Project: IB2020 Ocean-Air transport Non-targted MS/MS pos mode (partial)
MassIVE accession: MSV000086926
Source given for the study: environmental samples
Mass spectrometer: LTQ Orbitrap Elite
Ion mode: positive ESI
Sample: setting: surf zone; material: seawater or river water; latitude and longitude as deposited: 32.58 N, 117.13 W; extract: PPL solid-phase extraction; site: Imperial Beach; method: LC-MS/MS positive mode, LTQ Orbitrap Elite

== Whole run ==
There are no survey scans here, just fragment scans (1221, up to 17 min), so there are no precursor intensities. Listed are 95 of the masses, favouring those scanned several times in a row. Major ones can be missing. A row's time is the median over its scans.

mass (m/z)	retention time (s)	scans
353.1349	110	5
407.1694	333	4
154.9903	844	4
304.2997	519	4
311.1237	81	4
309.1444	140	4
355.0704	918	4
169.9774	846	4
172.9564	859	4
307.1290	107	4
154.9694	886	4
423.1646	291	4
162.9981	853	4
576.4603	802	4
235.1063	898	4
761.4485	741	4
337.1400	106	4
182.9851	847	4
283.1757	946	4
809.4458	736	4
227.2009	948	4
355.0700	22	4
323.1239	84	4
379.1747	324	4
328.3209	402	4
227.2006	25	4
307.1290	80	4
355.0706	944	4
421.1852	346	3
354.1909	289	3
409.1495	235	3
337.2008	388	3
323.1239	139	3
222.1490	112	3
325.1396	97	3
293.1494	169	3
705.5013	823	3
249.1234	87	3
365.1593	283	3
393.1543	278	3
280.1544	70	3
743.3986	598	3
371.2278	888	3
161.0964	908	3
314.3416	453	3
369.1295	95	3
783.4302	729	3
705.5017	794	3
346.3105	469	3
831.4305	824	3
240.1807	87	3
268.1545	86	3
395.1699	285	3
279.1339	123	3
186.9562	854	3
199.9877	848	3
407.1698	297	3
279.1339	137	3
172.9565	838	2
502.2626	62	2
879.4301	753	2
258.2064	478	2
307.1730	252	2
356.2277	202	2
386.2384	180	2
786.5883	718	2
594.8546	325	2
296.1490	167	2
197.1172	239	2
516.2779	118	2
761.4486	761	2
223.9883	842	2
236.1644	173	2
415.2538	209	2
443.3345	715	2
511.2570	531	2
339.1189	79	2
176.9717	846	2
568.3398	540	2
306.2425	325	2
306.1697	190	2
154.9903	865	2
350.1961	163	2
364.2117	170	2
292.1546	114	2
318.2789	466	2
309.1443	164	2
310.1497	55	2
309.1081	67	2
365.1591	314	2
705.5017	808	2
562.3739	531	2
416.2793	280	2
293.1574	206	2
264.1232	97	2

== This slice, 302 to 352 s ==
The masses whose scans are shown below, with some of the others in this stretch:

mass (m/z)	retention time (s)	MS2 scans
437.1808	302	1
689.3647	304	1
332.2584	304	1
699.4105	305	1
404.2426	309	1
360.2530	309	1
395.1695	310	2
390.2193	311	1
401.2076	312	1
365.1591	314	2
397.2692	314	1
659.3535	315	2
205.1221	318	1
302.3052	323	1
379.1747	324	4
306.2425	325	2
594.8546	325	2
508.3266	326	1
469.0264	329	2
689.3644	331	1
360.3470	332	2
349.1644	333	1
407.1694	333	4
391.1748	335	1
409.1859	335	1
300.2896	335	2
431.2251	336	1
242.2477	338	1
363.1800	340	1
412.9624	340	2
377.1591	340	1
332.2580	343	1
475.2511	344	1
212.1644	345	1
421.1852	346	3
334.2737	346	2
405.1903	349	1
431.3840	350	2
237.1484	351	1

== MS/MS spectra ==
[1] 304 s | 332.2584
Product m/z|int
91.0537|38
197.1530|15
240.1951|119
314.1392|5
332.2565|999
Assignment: C21H34NO2+; most likely C21H33NO2 as [M+H]+. No structure assigned. Confidence 0.84.
Peak assignments: m/z 332.2565 C21H34NO2+ precursor | m/z 240.1951 C14H26NO2+ (loss of C7H8) | m/z 197.1530 C12H21O2+ | m/z 91.0537 C7H7+
Ranked candidates for C21H33NO2 [M+H]+: benzyl 10-pyrrolidin-1-yldecanoate, O=C(CCCCCCCCCN1CCCC1)OCc1ccccc1: 0.05 | 9-benzyl-7-heptyl-3-oxa-9-azabicyclo[3.3.1]nonan-7-ol, CCCCCCCC1(O)CC2COCC(C1)N2Cc1ccccc1: 0.04 | CN1C(CCCCCCCCC(=O)O)CCC1Cc1ccccc1 (in silico): 0.04 | other: 0.87

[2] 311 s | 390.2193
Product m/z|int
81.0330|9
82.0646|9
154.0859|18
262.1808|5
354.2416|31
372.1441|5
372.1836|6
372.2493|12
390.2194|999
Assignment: Ion formula probably C23H33ClNO2+. Another ion of the same compound would help confirm this. Confidence 0.54.
Peak assignments: m/z 390.2194 C23H33ClNO2+ precursor | m/z 372.1836 C23H29ClO2+• | m/z 354.2416 C23H32NO2+ (loss of HCl) | m/z 154.0859 C8H12NO2+ | m/z 82.0646 C5H8N+ | m/z 81.0330 C5H5O+

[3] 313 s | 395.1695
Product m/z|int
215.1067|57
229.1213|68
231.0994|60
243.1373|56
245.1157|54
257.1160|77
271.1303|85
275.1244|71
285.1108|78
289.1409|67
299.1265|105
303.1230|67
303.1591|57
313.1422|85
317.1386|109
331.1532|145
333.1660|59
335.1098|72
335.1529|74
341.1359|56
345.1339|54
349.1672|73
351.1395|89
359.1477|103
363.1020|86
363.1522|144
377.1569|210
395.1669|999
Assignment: C20H27O8+; most likely C20H26O8 as [M+H]+. No structure assigned. Confidence 0.90.
Peak assignments: m/z 395.1669 C20H27O8+ precursor | m/z 377.1569 C20H25O7+ (loss of H2O) | m/z 359.1477 C20H23O6+ (loss of 2 H2O) | m/z 341.1359 C20H21O5+ (loss of 3 H2O) | m/z 331.1532 C19H23O5+ (loss of CH2O2 + H2O) | m/z 313.1422 C19H21O4+ | m/z 299.1265 C18H19O4+ | m/z 285.1108 C17H17O4+ | m/z 257.1160 C16H17O3+ | m/z 245.1157 C15H17O3+ | m/z 243.1373 C16H19O2+ | m/z 229.1213 C15H17O2+ | m/z 215.1067 C14H15O2+

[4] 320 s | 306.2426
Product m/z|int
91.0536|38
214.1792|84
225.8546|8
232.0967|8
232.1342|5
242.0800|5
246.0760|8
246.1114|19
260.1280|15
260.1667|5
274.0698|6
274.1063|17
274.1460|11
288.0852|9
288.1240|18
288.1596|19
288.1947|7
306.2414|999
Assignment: Composition C19H32NO2+; not identified further. Confidence 0.96.
Peak assignments: m/z 306.2414 C19H32NO2+ precursor | m/z 214.1792 C12H24NO2+ (loss of C7H8) | m/z 91.0536 C7H7+

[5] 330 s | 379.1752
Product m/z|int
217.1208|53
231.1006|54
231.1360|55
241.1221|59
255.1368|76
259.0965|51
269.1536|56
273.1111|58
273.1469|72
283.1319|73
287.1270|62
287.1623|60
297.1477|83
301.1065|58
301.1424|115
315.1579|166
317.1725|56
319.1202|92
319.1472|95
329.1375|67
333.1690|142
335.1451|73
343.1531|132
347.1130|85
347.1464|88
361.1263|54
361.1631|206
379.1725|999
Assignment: C20H27O7+; most likely C20H26O7 as [M+H]+. No structure assigned. Confidence 0.96.
Peak assignments: m/z 379.1725 C20H27O7+ precursor | m/z 361.1631 C20H25O6+ (loss of H2O) | m/z 347.1464 C19H23O6+ (loss of CH4O) | m/z 343.1531 C20H23O5+ (loss of 2 H2O) | m/z 333.1690 C19H25O5+ (loss of CH2O2) | m/z 329.1375 C19H21O5+ | m/z 317.1725 C19H25O4+ (loss of CH2O3) | m/z 315.1579 C19H23O4+ (loss of CH2O2 + H2O) | m/z 301.1424 C18H21O4+ (loss of C2H6O3) | m/z 301.1065 C17H17O5+ | m/z 297.1477 C19H21O3+ | m/z 287.1623 C18H23O3+ (loss of C2H4O4) | m/z 287.1270 C17H19O4+ (loss of C3H8O3) | m/z 283.1319 C18H19O3+ | m/z 273.1469 C17H21O3+ | m/z 273.1111 C16H17O4+ | m/z 255.1368 C17H19O2+ | m/z 241.1221 C16H17O2+ | m/z 231.1006 C14H15O3+ | m/z 217.1208 C14H17O2+

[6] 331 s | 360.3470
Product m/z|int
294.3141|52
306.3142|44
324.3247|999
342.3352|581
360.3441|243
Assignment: C21H46NO3+; most likely C21H45NO3 as [M+H]+. No structure assigned. Confidence 0.98.
Peak assignments: m/z 360.3441 C21H46NO3+ precursor | m/z 342.3352 C21H44NO2+ (loss of H2O) | m/z 324.3247 C21H42NO+ (loss of 2 H2O) | m/z 306.3142 C21H40N+ (loss of 3 H2O) | m/z 294.3141 C20H40N+

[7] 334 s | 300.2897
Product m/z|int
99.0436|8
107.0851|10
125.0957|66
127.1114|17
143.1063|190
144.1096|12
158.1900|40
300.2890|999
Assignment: Composition C18H38NO2+; not identified further. Confidence 0.99.
Peak assignments: m/z 300.2890 C18H38NO2+ precursor | m/z 158.1900 C10H24N+ | m/z 143.1063 C8H15O2+ | m/z 127.1114 C8H15O+ | m/z 125.0957 C8H13O+ | m/z 107.0851 C8H11+ | m/z 99.0436 C5H7O2+

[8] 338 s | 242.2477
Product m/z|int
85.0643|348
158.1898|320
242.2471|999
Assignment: C15H32NO+; most likely C15H31NO as [M+H]+. No structure assigned. Confidence 0.83.
Peak assignments: m/z 242.2471 C15H32NO+ precursor | m/z 158.1898 C10H24N+ (loss of C5H8O) | m/z 85.0643 C5H9O+

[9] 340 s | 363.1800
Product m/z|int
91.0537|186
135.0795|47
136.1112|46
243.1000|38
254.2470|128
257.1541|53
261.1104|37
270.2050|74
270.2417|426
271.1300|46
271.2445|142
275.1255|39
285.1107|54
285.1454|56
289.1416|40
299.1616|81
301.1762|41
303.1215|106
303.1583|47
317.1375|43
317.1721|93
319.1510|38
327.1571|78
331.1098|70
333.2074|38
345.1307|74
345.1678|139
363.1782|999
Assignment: C20H27O6+; most likely C20H26O6 as [M+H]+. No structure assigned.

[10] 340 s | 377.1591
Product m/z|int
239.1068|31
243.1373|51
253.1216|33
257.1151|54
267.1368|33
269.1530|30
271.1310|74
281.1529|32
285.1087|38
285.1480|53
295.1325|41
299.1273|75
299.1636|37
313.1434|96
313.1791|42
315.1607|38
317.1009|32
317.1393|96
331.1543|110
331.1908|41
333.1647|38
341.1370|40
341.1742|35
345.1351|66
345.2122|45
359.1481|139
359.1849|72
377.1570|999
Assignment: C20H25O7+; most likely C20H24O7 as [M+H]+. No structure assigned.

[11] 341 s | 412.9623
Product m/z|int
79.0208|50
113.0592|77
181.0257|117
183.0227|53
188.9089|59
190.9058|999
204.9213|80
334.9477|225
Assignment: Reads as inorganic or metal-containing ion. Confidence 0.80.

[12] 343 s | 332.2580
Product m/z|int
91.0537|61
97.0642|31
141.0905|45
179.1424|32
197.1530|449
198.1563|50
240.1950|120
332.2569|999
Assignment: Composition C21H34NO2+; not identified further. Confidence 0.98.
Peak assignments: m/z 332.2569 C21H34NO2+ precursor | m/z 240.1950 C14H26NO2+ (loss of C7H8) | m/z 197.1530 C12H21O2+ | m/z 179.1424 C12H19O+ | m/z 141.0905 C8H13O2+ | m/z 97.0642 C6H9O+ | m/z 91.0537 C7H7+

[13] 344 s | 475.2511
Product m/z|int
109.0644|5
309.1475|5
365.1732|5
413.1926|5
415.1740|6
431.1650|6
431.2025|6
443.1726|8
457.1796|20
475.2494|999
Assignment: Composition C21H40NaO10+; not identified further. Another ion of the same compound would help confirm this.

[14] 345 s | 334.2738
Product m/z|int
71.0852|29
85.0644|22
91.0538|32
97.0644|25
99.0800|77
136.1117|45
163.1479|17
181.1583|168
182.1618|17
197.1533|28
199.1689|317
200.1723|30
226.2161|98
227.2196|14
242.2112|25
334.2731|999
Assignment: Composition C21H36NO2+; not identified further. Confidence 0.99.
Peak assignments: m/z 334.2731 C21H36NO2+ precursor | m/z 242.2112 C14H28NO2+ (loss of C7H8) | m/z 226.2161 C14H28NO+ | m/z 199.1689 C12H23O2+ | m/z 197.1533 C12H21O2+ | m/z 181.1583 C12H21O+ | m/z 163.1479 C12H19+ | m/z 136.1117 C9H14N+ | m/z 99.0800 C6H11O+ | m/z 97.0644 C6H9O+ | m/z 91.0538 C7H7+ | m/z 85.0644 C5H9O+ | m/z 71.0852 C5H11+

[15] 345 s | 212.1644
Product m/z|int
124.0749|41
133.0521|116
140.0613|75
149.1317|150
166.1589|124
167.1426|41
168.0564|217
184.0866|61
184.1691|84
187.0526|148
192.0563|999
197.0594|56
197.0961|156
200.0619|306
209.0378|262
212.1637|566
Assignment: Ion formula probably C12H22NO2+.

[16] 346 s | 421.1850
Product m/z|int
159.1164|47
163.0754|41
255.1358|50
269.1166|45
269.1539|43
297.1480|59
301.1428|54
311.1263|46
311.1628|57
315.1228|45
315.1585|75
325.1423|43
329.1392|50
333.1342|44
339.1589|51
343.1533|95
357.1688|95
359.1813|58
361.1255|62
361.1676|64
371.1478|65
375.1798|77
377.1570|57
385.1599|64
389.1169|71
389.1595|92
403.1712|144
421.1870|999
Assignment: Low-mass fragments fit 159.1164 C12H15+.

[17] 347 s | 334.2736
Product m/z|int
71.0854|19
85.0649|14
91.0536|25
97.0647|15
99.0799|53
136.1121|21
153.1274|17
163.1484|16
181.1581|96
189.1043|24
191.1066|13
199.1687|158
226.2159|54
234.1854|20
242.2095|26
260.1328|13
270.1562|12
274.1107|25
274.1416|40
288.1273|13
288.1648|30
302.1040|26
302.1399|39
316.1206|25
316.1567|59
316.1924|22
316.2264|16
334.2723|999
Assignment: Composition C21H36NO2+; not identified further. Confidence 0.98.
Peak assignments: m/z 334.2723 C21H36NO2+ precursor | m/z 242.2095 C14H28NO2+ (loss of C7H8) | m/z 226.2159 C14H28NO+ | m/z 199.1687 C12H23O2+ | m/z 191.1066 C12H15O2+ | m/z 181.1581 C12H21O+ | m/z 163.1484 C12H19+ | m/z 153.1274 C10H17O+ | m/z 136.1121 C9H14N+ | m/z 99.0799 C6H11O+ | m/z 97.0647 C6H9O+ | m/z 91.0536 C7H7+ | m/z 85.0649 C5H9O+ | m/z 71.0854 C5H11+

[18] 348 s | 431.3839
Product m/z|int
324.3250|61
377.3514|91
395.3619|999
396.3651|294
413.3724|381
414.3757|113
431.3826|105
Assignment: C24H51N2O4+; most likely C24H50N2O4 as [M+H]+. No structure assigned. Confidence 0.87.
Peak assignments: m/z 431.3826 C24H51N2O4+ precursor | m/z 413.3724 C24H49N2O3+ (loss of H2O) | m/z 395.3619 C24H47N2O2+ (loss of 2 H2O) | m/z 377.3514 C24H45N2O+ (loss of 3 H2O) | m/z 324.3250 C21H42NO+

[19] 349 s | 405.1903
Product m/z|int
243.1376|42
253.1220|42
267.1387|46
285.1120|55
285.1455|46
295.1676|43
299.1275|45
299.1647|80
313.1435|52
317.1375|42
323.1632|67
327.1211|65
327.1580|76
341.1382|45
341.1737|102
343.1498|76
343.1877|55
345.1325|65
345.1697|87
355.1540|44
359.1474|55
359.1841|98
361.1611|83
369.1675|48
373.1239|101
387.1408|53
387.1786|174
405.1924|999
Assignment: Losses from the precursor: H2O to 387.1786, CH2O2 to 359.1841, C2H6O to 359.1474, CH2O2 + H2O to 341.1737.

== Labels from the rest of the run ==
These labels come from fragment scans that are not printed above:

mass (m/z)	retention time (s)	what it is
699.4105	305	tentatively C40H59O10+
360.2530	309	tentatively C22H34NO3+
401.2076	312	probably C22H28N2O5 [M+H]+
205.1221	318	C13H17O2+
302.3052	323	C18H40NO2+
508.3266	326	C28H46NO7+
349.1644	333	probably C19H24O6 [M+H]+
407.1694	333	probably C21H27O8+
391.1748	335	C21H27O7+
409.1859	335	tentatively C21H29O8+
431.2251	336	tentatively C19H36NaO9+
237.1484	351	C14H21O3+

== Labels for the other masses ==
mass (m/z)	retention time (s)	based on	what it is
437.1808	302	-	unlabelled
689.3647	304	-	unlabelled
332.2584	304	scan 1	probably C21H33NO2 [M+H]+
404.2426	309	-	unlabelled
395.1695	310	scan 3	probably C20H26O8 [M+H]+
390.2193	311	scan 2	tentatively C23H33ClNO2+
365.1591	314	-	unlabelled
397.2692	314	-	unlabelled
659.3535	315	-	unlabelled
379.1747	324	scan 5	probably C20H26O7 [M+H]+
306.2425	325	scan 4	C19H32NO2+
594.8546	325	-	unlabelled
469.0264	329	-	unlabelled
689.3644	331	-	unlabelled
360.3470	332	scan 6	probably C21H45NO3 [M+H]+
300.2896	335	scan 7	C18H38NO2+
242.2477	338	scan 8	probably C15H31NO [M+H]+
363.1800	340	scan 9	probably C20H26O6 [M+H]+
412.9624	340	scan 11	probably an inorganic or metal-containing ion
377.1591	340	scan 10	probably C20H24O7 [M+H]+
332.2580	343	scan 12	C21H34NO2+
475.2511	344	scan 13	probably C21H40NaO10+
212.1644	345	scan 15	tentatively C12H22NO2+
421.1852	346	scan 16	unlabelled
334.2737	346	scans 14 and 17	C21H36NO2+
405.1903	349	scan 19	unlabelled
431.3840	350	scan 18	probably C24H50N2O4 [M+H]+